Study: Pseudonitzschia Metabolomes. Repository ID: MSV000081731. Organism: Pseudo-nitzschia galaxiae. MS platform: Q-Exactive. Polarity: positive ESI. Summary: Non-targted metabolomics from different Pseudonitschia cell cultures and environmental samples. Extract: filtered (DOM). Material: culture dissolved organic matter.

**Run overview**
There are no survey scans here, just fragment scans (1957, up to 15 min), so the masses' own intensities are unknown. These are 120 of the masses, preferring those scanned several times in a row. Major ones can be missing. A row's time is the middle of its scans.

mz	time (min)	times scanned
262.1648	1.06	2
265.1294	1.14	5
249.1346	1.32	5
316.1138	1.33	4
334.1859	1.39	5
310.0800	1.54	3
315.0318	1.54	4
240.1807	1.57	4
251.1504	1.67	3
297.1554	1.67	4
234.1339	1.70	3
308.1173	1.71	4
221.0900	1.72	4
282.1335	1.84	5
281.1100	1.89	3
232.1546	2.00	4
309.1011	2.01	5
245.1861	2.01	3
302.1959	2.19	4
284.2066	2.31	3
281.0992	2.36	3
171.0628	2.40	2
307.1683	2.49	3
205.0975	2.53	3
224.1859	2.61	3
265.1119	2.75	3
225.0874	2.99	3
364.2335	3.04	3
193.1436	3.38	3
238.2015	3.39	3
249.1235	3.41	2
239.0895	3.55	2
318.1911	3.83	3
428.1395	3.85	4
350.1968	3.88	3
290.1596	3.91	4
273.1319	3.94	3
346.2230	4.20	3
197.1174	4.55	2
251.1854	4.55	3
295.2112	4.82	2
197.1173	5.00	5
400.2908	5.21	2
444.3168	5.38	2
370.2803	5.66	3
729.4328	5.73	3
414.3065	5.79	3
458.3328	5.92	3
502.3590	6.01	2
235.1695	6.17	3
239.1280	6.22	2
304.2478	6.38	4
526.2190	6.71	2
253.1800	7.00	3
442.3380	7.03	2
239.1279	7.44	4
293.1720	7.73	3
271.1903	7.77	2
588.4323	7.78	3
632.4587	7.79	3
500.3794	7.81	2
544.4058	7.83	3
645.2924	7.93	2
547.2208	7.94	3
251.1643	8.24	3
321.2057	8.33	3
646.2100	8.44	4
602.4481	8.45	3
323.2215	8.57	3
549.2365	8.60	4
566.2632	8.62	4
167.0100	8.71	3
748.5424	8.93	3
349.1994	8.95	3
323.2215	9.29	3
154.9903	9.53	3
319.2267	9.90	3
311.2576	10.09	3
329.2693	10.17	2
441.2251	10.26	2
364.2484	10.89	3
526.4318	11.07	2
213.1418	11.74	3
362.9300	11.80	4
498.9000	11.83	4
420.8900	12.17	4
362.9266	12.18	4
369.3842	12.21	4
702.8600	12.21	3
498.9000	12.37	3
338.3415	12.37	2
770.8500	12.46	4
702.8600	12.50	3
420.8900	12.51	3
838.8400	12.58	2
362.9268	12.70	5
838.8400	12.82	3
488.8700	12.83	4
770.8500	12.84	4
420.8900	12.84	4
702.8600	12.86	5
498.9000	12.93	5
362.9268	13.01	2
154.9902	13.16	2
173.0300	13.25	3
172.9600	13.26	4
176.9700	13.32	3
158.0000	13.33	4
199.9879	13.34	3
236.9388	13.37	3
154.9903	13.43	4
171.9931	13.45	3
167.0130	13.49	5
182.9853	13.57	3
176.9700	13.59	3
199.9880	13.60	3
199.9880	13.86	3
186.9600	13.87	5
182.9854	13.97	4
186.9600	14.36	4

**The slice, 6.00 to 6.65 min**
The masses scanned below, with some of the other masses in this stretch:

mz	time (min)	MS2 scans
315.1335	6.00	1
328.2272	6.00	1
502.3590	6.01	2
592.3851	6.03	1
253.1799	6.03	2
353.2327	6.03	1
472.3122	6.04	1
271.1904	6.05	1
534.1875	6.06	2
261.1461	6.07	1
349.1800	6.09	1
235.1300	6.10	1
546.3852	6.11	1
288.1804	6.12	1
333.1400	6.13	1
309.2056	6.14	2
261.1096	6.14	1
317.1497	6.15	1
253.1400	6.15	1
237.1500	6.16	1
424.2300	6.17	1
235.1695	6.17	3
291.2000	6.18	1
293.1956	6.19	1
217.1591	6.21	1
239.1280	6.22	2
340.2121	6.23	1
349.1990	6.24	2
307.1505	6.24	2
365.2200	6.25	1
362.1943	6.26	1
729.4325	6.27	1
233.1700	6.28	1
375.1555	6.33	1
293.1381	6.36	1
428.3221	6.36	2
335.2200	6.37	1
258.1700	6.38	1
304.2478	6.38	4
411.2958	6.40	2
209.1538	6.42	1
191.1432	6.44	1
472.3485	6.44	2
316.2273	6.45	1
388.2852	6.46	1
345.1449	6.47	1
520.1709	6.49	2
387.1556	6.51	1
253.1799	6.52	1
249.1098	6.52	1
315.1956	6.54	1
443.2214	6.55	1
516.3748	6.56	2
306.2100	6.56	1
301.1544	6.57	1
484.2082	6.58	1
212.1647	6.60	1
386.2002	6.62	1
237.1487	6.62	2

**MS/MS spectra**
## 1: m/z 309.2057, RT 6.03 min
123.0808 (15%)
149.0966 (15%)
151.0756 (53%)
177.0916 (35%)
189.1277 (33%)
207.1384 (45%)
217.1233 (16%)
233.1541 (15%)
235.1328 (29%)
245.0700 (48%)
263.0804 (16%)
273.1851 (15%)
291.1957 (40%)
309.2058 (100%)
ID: Ion C18H29O4+, likely [M+H]+ of C18H28O4; structure open. A better scan would help confirm this.
Annotated peaks:
- 123.0808: C8H11O+
- 149.0966: C10H13O+
- 151.0756: C9H11O2+
- 177.0916: C11H13O2+
- 189.1277: C13H17O+
- 207.1384: C13H19O2+
- 233.1541: C15H21O2+ (loss of C3H8O2)
- 235.1328: C14H19O3+ (loss of C4H10O)
- 273.1851: C18H25O2+ (loss of 2 H2O)
- 291.1957: C18H27O3+ (loss of H2O)
- 309.2058: C18H29O4+ precursor

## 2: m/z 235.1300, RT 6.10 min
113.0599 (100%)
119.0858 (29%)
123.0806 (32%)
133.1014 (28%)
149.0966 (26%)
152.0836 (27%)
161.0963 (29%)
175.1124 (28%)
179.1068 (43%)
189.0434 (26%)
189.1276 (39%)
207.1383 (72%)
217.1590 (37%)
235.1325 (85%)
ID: The ion is C14H19O3+.
Annotated peaks:
- 113.0599: C6H9O2+
- 119.0858: C9H11+
- 123.0806: C8H11O+
- 133.1014: C10H13+
- 149.0966: C10H13O+ (loss of C4H6O2)
- 152.0836: C9H12O2+•
- 161.0963: C11H13O+ (loss of C3H6O2)
- 175.1124: C12H15O+ (loss of C2H4O2)
- 179.1068: C11H15O2+ (loss of C3H4O)
- 189.1276: C13H17O+ (loss of CH2O2)
- 207.1383: C13H19O2+ (loss of CO)
- 235.1325: C14H19O3+ precursor

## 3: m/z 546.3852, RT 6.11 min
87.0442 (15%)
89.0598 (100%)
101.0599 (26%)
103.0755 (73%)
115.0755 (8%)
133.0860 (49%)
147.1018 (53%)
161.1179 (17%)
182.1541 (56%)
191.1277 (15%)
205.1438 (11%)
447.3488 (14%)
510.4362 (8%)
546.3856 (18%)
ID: The ion is C25H56NO11+. Likely class: Organooxygen compounds.
Annotated peaks:
- 87.0442: C4H7O2+
- 89.0598: C4H9O2+
- 101.0599: C5H9O2+
- 103.0755: C5H11O2+
- 115.0755: C6H11O2+
- 133.0860: C6H13O3+
- 147.1018: C7H15O3+
- 161.1179: C8H17O3+
- 182.1541: C11H20NO+
- 191.1277: C9H19O4+
- 205.1438: C10H21O4+
- 546.3856: C25H56NO11+ precursor

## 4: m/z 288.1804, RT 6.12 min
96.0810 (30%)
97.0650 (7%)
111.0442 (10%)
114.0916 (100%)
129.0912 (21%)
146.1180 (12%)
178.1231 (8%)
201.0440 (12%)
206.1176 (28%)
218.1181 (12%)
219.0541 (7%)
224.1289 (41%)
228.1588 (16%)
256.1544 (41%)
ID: Ion C14H26NO5+, likely [M+H]+ of C14H25NO5; structure open. Likely class: Fatty Acyls.
Candidates for C14H25NO5 [M+H]+, with the chance of each:
- COC(=O)CCCCCNC(=O)CCCCCC(=O)O (in silico), p=0.10
- COC(=O)CCCCCNC(=O)CCCCC(=O)OC (in silico), p=0.05
- none of these, p=0.85
Annotated peaks:
- 96.0810: C6H10N+
- 97.0650: C6H9O+
- 111.0442: C6H7O2+
- 114.0916: C6H12NO+
- 129.0912: C7H13O2+
- 146.1180: C7H16NO2+
- 178.1231: C11H16NO+
- 206.1176: C12H16NO2+
- 218.1181: C13H16NO2+
- 224.1289: C12H18NO3+
- 228.1588: C12H22NO3+ (loss of C2H4O2)
- 256.1544: C13H22NO4+ (loss of CH4O)

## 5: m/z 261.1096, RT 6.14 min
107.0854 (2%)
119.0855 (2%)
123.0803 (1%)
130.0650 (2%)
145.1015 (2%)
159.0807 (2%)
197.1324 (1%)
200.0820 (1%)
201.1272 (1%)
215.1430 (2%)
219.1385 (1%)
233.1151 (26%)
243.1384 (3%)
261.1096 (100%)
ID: The ion is C13H18NaO4+. May be an in-source fragment.
Annotated peaks:
- 107.0854: C8H11+
- 119.0855: C9H11+
- 123.0803: C8H11O+
- 145.1015: C11H13+
- 159.0807: C11H11O+
- 233.1151: C12H18NaO3+ (loss of CO)
- 261.1096: C13H18NaO4+ precursor

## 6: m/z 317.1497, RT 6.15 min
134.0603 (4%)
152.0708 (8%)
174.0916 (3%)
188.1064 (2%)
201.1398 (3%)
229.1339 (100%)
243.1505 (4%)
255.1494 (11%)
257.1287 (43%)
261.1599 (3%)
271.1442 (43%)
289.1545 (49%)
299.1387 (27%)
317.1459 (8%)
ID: Ion C17H21N2O4+, likely [M+H]+ of C17H20N2O4; structure open.
Candidates for C17H20N2O4 [M+H]+, with the chance of each:
- CCC1=C(C)C(=O)NC1=Cc1[nH]c(C=O)c(CCC(=O)O)c1C (in silico), p=0.11
- CCC1=C(C)C(=Cc2[nH]c(C=O)c(CCC(=O)O)c2C)NC1=O (in silico), p=0.05
- none of these, p=0.84
Annotated peaks:
- 152.0708: C8H10NO2+
- 229.1339: C14H17N2O+ (loss of C3H4O3)
- 243.1505: C15H19N2O+ (loss of C2H2O3)
- 255.1494: C16H19N2O+ (loss of CH2O3)
- 257.1287: C15H17N2O2+ (loss of C2H4O2)
- 271.1442: C16H19N2O2+ (loss of CH2O2)
- 289.1545: C16H21N2O3+ (loss of CO)
- 299.1387: C17H19N2O3+ (loss of H2O)

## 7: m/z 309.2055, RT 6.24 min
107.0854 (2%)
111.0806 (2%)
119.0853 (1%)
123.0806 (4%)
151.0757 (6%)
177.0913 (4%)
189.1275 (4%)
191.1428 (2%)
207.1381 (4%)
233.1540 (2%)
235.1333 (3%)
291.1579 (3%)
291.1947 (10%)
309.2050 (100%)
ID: Best ion formula, uncertain: C18H29O4+. A better scan would help confirm this.
Annotated peaks:
- 107.0854: C8H11+
- 111.0806: C7H11O+
- 119.0853: C9H11+
- 123.0806: C8H11O+
- 151.0757: C9H11O2+
- 177.0913: C11H13O2+
- 189.1275: C13H17O+
- 191.1428: C13H19O+
- 207.1381: C13H19O2+
- 233.1540: C15H21O2+ (loss of C3H8O2)
- 235.1333: C14H19O3+ (loss of C4H10O)
- 291.1947: C18H27O3+ (loss of H2O)
- 309.2050: C18H29O4+ precursor

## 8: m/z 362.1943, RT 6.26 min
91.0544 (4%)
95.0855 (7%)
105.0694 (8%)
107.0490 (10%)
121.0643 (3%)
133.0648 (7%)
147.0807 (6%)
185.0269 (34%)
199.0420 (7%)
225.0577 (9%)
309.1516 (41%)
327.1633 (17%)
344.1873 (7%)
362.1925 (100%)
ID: The ion is C18H29NNaO5+. Another ion of the same compound would help confirm this.

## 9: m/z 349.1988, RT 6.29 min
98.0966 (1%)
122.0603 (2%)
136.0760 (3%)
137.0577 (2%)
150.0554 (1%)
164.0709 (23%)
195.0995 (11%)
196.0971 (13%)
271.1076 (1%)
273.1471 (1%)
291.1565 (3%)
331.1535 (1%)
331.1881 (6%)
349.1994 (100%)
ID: Best ion formula, uncertain: C18H30NaO5+.

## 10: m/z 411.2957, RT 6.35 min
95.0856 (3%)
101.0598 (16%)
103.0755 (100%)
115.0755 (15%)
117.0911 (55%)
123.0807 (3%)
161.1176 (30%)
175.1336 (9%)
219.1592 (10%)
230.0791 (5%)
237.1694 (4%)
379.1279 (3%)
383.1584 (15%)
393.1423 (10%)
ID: Ion C20H43O8+, likely [M+H]+ of C20H42O8; structure open.
Candidates for C20H42O8 [M+H]+, with the chance of each:
- CC(O)COC(C)COC(C)COC(C)COC(C)COC(C)COCCO (in silico), p=0.06
- CC(CO)OCC(C)OCC(C)OCC(C)OCC(C)OCC(C)OCCO (in silico), p=0.05
- CCOCC(O)COC(C)COC(C)COC(C)COC(C)COC(C)CO, p=0.03
- none of these, p=0.86
Annotated peaks:
- 101.0598: C5H9O2+
- 103.0755: C5H11O2+
- 115.0755: C6H11O2+
- 117.0911: C6H13O2+
- 161.1176: C8H17O3+
- 175.1336: C9H19O3+
- 219.1592: C11H23O4+
- 237.1694: C11H25O5+

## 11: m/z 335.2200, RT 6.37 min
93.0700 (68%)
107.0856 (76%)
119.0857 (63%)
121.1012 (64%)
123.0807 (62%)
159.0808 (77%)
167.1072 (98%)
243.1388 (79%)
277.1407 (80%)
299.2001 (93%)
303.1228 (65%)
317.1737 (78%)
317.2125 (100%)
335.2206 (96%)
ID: Best ion formula, uncertain: C18H32NaO4+. This spectrum alone may not be enough to confirm it.
Annotated peaks:
- 93.0700: C7H9+
- 107.0856: C8H11+
- 119.0857: C9H11+
- 121.1012: C9H13+
- 123.0807: C8H11O+
- 159.0808: C11H11O+
- 167.1072: C10H15O2+
- 277.1407: C14H22NaO4+ (loss of C4H10)
- 335.2206: C18H32NaO4+ precursor

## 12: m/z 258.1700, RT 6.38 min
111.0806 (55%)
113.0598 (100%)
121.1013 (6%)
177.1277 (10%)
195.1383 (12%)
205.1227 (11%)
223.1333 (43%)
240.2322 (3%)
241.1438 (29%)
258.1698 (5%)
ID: The ion is C13H24NO4+.
Annotated peaks:
- 111.0806: C7H11O+
- 113.0598: C6H9O2+
- 121.1013: C9H13+
- 177.1277: C12H17O+
- 195.1383: C12H19O2+ (loss of CH5NO2)
- 205.1227: C13H17O2+ (loss of 2 H2O + NH3)
- 223.1333: C13H19O3+ (loss of H2O + NH3)
- 241.1438: C13H21O4+ (loss of NH3)
- 258.1698: C13H24NO4+ precursor

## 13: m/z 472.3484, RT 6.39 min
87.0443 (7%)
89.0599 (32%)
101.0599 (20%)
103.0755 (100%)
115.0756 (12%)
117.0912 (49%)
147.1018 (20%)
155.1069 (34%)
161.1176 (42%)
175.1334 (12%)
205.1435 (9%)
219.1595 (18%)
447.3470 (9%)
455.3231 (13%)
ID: Ion C22H50NO9+, likely [M+NH4]+ of C22H46O9; structure open.
Annotated peaks:
- 87.0443: C4H7O2+
- 89.0599: C4H9O2+
- 101.0599: C5H9O2+
- 103.0755: C5H11O2+
- 115.0756: C6H11O2+
- 117.0912: C6H13O2+
- 147.1018: C7H15O3+
- 155.1069: C9H15O2+
- 161.1176: C8H17O3+
- 175.1334: C9H19O3+
- 205.1435: C10H21O4+
- 219.1595: C11H23O4+
- 455.3231: C22H47O9+ (loss of NH3)

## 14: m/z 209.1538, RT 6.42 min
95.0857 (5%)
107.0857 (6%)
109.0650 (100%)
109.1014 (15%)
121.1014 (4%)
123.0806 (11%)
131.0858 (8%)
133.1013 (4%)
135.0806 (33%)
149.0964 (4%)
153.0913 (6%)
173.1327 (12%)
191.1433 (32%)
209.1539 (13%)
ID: Ion C13H21O2+, likely [M+H]+ of C13H20O2; structure open.
Annotated peaks:
- 95.0857: C7H11+
- 107.0857: C8H11+
- 109.0650: C7H9O+
- 109.1014: C8H13+
- 123.0806: C8H11O+ (loss of C5H10O)
- 131.0858: C10H11+
- 135.0806: C9H11O+ (loss of C4H10O)
- 149.0964: C10H13O+ (loss of C3H8O)
- 153.0913: C9H13O2+ (loss of C4H8)
- 173.1327: C13H17+ (loss of 2 H2O)
- 191.1433: C13H19O+ (loss of H2O)
- 209.1539: C13H21O2+ precursor

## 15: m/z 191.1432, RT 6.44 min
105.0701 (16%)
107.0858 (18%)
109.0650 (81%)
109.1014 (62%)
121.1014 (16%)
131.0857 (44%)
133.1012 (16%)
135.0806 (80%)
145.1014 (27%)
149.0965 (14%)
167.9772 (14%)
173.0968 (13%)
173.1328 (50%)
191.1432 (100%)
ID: Elutes with scan 14, and the two masses fit one molecule, C13H20O2, as [M+H]+ there and [M+H-H2O]+ here. The ion is then C13H19O+.
Annotated peaks:
- 105.0701: C8H9+ (loss of C5H10O)
- 107.0858: C8H11+ (loss of C5H8O)
- 109.0650: C7H9O+ (loss of C6H10)
- 109.1014: C8H13+ (loss of C5H6O)
- 121.1014: C9H13+ (loss of C4H6O)
- 131.0857: C10H11+ (loss of C3H8O)
- 133.1012: C10H13+ (loss of C3H6O)
- 135.0806: C9H11O+ (loss of C4H8)
- 145.1014: C11H13+ (loss of C2H6O)
- 149.0965: C10H13O+ (loss of C3H6)
- 173.1328: C13H17+ (loss of H2O)
- 191.1432: C13H19O+ precursor

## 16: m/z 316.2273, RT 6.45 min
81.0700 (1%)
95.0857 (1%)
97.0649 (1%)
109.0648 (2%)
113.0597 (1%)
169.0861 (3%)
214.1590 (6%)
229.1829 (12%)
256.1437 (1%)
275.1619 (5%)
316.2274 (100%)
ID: Best ion formula, uncertain: C20H30NO2+. Another ion of the same compound would help confirm this.
Annotated peaks:
- 81.0700: C6H9+
- 95.0857: C7H11+
- 97.0649: C6H9O+
- 109.0648: C7H9O+
- 113.0597: C6H9O2+
- 214.1590: C15H20N+
- 229.1829: C16H23N+•
- 316.2274: C20H30NO2+ precursor

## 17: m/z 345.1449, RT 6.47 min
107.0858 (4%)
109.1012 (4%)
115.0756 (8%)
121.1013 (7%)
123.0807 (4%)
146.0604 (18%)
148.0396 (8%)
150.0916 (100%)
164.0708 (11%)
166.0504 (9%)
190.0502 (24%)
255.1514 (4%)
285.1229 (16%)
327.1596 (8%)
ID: Ion C18H21N2O5+, likely [M+H]+ of C18H20N2O5; structure open.
Annotated peaks:
- 107.0858: C8H11+
- 109.1012: C8H13+
- 115.0756: C6H11O2+
- 121.1013: C9H13+
- 123.0807: C8H11O+
- 146.0604: C9H8NO+
- 148.0396: C8H6NO2+
- 150.0916: C9H12NO+
- 164.0708: C9H10NO2+
- 166.0504: C8H8NO3+
- 190.0502: C10H8NO3+
- 285.1229: C16H17N2O3+ (loss of C2H4O2)

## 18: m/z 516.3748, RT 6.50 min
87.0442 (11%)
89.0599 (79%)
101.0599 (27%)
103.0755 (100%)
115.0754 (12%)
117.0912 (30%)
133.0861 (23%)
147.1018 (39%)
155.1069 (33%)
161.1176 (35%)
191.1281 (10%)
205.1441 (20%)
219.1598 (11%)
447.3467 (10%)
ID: Ion C24H54NO10+, likely [M+NH4]+ of C24H50O10; structure open.
Annotated peaks:
- 87.0442: C4H7O2+
- 89.0599: C4H9O2+
- 101.0599: C5H9O2+
- 103.0755: C5H11O2+
- 115.0754: C6H11O2+
- 117.0912: C6H13O2+
- 133.0861: C6H13O3+
- 147.1018: C7H15O3+
- 155.1069: C9H15O2+
- 161.1176: C8H17O3+
- 191.1281: C9H19O4+
- 205.1441: C10H21O4+
- 219.1598: C11H23O4+

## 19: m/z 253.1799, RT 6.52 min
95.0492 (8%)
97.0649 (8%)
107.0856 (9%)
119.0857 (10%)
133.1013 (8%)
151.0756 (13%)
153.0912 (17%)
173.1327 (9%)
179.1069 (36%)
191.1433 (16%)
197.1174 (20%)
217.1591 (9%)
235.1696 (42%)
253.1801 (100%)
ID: Ion C15H25O3+, likely [M+H]+ of C15H24O3; structure open.
Annotated peaks:
- 95.0492: C6H7O+
- 97.0649: C6H9O+
- 107.0856: C8H11+
- 119.0857: C9H11+
- 133.1013: C10H13+
- 151.0756: C9H11O2+
- 153.0912: C9H13O2+
- 173.1327: C13H17+
- 179.1069: C11H15O2+ (loss of C4H10O)
- 191.1433: C13H19O+ (loss of C2H6O2)
- 197.1174: C11H17O3+ (loss of C4H8)
- 217.1591: C15H21O+ (loss of 2 H2O)
- 235.1696: C15H23O2+ (loss of H2O)
- 253.1801: C15H25O3+ precursor

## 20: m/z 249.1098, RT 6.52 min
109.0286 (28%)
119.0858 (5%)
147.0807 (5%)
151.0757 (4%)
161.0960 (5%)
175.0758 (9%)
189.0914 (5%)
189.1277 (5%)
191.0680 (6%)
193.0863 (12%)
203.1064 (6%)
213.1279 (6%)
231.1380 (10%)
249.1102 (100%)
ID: Ion C12H18NaO4+, likely [M+Na]+ of C12H18O4; structure open.
Annotated peaks:
- 109.0286: C6H5O2+
- 119.0858: C9H11+
- 147.0807: C10H11O+
- 151.0757: C9H11O2+ (loss of C3H7NaO2)
- 161.0960: C11H13O+
- 175.0758: C11H11O2+
- 189.0914: C12H13O2+
- 191.0680: C9H12NaO3+ (loss of C3H6O)
- 193.0863: C11H13O3+
- 249.1102: C12H18NaO4+ precursor

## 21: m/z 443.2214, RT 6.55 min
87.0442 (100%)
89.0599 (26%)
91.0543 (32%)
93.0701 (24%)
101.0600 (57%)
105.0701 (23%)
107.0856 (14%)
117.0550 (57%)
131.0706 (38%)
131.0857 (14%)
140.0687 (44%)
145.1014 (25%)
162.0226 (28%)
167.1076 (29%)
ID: Fragments with one fitting formula: 145.1014 C11H13+, 131.0857 C10H11+, 131.0706 C6H11O3+, 117.0550 C5H9O3+, 107.0856 C8H11+, 105.0701 C8H9+, 101.0600 C5H9O2+, 93.0701 C7H9+, 91.0543 C7H7+, 89.0599 C4H9O2+, 87.0442 C4H7O2+. Possible markers: 91.0543 (benzyl or tropylium), 89.0599 (polyethylene glycol unit).

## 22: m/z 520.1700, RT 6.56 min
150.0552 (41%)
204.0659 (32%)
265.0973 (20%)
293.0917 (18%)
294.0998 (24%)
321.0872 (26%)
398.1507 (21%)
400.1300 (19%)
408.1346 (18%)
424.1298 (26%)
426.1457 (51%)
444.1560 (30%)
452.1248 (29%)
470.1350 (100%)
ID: Best ion formula, uncertain: C27H26N3O8+.
Annotated peaks:
- 150.0552: C8H8NO2+
- 204.0659: C11H10NO3+
- 265.0973: C16H13N2O2+
- 293.0917: C17H13N2O3+
- 294.0998: C17H14N2O3+•
- 321.0872: C18H13N2O4+
- 398.1507: C24H20N3O3+
- 400.1300: C23H18N3O4+
- 408.1346: C25H18N3O3+
- 424.1298: C25H18N3O4+
- 426.1457: C25H20N3O4+ (loss of C2H6O4)
- 444.1560: C25H22N3O5+ (loss of C2H4O3)
- 452.1248: C26H18N3O5+
- 470.1350: C26H20N3O6+

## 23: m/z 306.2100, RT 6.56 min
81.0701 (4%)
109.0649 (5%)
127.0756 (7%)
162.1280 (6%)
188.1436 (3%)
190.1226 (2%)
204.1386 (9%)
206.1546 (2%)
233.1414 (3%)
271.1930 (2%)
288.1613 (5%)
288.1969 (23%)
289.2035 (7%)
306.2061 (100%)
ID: Fragments with one fitting formula: 81.0701 C6H9+.

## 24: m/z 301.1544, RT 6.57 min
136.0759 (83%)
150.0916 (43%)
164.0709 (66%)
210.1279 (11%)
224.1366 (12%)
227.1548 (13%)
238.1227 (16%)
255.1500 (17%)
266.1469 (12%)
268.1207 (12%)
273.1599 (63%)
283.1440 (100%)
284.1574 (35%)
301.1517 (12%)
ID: Best ion formula, uncertain: C17H21N2O3+.
Annotated peaks:
- 136.0759: C8H10NO+
- 150.0916: C9H12NO+
- 164.0709: C9H10NO2+
- 210.1279: C15H16N+ (loss of C2H5NO3)
- 227.1548: C15H19N2+ (loss of C2H2O3)
- 238.1227: C16H16NO+ (loss of CH5NO2)
- 255.1500: C16H19N2O+ (loss of CH2O2)
- 268.1207: C16H16N2O2+•
- 273.1599: C16H21N2O2+ (loss of CO)
- 283.1440: C17H19N2O2+ (loss of H2O)
- 301.1517: C17H21N2O3+ precursor

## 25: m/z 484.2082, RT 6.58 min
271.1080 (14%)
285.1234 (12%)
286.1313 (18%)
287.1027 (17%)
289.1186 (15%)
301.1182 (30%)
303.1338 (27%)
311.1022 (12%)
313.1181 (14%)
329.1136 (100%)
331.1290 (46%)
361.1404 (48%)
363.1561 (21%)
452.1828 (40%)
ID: Ion C25H30N3O7+, likely [M+H]+ of C25H29N3O7; structure open.
Annotated peaks:
- 271.1080: C15H15N2O3+
- 285.1234: C16H17N2O3+
- 286.1313: C16H18N2O3+•
- 287.1027: C15H15N2O4+
- 289.1186: C15H17N2O4+
- 301.1182: C16H17N2O4+
- 303.1338: C16H19N2O4+
- 311.1022: C17H15N2O4+
- 313.1181: C17H17N2O4+
- 329.1136: C17H17N2O5+
- 331.1290: C17H19N2O5+
- 361.1404: C18H21N2O6+
- 363.1561: C18H23N2O6+
- 452.1828: C24H26N3O6+ (loss of CH4O)

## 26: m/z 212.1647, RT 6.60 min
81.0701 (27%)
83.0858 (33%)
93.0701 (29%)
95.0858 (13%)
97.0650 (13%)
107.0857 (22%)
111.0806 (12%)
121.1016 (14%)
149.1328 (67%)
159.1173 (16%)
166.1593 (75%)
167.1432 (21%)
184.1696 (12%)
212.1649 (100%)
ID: The ion is C12H22NO2+.
Annotated peaks:
- 81.0701: C6H9+
- 83.0858: C6H11+
- 93.0701: C7H9+
- 95.0858: C7H11+
- 97.0650: C6H9O+
- 107.0857: C8H11+
- 111.0806: C7H11O+
- 121.1016: C9H13+ (loss of C3H9NO2)
- 149.1328: C11H17+ (loss of CH5NO2)
- 159.1173: C12H15+ (loss of 2 H2O + NH3)
- 166.1593: C11H20N+ (loss of CH2O2)
- 167.1432: C11H19O+ (loss of CH3NO)
- 184.1696: C11H22NO+ (loss of CO)
- 212.1649: C12H22NO2+ precursor

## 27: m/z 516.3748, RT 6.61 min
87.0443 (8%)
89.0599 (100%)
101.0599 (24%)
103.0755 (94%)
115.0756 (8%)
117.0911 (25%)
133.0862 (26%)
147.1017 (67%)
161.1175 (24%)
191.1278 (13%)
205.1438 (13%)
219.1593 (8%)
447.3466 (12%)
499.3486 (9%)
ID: Ion C24H54NO10+, likely [M+NH4]+ of C24H50O10; structure open. Likely class: Organooxygen compounds.
Annotated peaks:
- 87.0443: C4H7O2+
- 89.0599: C4H9O2+
- 101.0599: C5H9O2+
- 103.0755: C5H11O2+
- 115.0756: C6H11O2+
- 117.0911: C6H13O2+
- 133.0862: C6H13O3+
- 147.1017: C7H15O3+
- 161.1175: C8H17O3+
- 191.1278: C9H19O4+
- 205.1438: C10H21O4+
- 219.1593: C11H23O4+
- 499.3486: C24H51O10+ (loss of NH3)

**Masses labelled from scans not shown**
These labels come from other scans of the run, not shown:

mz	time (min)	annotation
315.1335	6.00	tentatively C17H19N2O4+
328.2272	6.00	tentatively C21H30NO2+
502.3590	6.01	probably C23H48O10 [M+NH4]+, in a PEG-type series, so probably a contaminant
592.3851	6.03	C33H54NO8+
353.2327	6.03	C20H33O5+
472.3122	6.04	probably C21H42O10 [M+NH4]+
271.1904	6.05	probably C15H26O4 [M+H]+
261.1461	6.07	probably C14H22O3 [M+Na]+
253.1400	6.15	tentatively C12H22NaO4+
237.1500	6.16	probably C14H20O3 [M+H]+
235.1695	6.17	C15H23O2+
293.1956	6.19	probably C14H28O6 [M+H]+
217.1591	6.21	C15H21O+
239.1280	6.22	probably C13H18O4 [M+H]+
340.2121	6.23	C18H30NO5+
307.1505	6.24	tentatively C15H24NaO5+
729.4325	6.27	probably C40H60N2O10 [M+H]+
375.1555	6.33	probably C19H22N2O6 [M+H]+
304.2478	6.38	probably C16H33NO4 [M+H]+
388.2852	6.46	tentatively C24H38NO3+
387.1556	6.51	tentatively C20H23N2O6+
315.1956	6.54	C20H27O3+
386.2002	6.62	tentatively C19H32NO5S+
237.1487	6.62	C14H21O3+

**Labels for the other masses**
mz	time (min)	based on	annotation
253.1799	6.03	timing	probably [M+H-H2O]+ of the molecule that gives 271.1904 (C15H26O4)
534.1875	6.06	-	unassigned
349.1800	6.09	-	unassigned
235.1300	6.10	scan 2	C14H19O3+
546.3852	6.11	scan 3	C25H56NO11+, in a PEG-type series, so probably a contaminant
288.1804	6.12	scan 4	probably C14H25NO5 [M+H]+
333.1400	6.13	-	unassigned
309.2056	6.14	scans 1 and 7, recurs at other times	probably C18H28O4 [M+H]+ (perhaps background, or a peak's tail)
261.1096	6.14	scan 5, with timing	probably [M+Na]+ of the molecule that gives 239.1280 (C13H18O4)
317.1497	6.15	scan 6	probably C17H20N2O4 [M+H]+
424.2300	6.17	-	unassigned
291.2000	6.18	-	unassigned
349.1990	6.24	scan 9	tentatively C18H30NaO5+
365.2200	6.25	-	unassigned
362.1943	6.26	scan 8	probably C18H29NNaO5+
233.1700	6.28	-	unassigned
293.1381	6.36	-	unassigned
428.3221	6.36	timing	probably [M+NH4]+ of the molecule that gives 411.2958 (C20H42O8)
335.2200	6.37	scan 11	tentatively C18H32NaO4+
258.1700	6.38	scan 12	C13H24NO4+
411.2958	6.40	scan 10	probably C20H42O8 [M+H]+
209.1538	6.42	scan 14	probably C13H20O2 [M+H]+
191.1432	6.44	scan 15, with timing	probably [M+H-H2O]+ of the molecule that gives 209.1538 (C13H20O2)
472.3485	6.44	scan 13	probably C22H46O9 [M+NH4]+, in a PEG-type series, so probably a contaminant
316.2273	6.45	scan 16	tentatively C20H30NO2+
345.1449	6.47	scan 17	probably C18H20N2O5 [M+H]+
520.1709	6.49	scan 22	tentatively C27H26N3O8+
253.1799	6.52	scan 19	probably C15H24O3 [M+H]+
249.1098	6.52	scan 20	probably C12H18O4 [M+Na]+
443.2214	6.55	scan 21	unassigned
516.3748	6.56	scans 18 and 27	probably C24H50O10 [M+NH4]+, in a PEG-type series, so probably a contaminant
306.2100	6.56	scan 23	unassigned
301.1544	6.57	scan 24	tentatively C17H21N2O3+
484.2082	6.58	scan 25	probably C25H29N3O7 [M+H]+
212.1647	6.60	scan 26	C12H22NO2+

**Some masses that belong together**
- At 6.05 min, 2 masses probably come from one molecule, C15H26O4: 271.1904 [M+H]+ and 253.1799 [M+H-H2O]+.
- At 6.22 min, 2 masses probably come from one molecule, C13H18O4: 239.1280 [M+H]+ and 261.1096 [M+Na]+.
- At 6.40 min, 2 masses probably come from one molecule, C20H42O8: 411.2958 [M+H]+ and 428.3221 [M+NH4]+.
- At 6.42 min, 2 masses probably come from one molecule, C13H20O2: 209.1538 [M+H]+ and 191.1432 [M+H-H2O]+.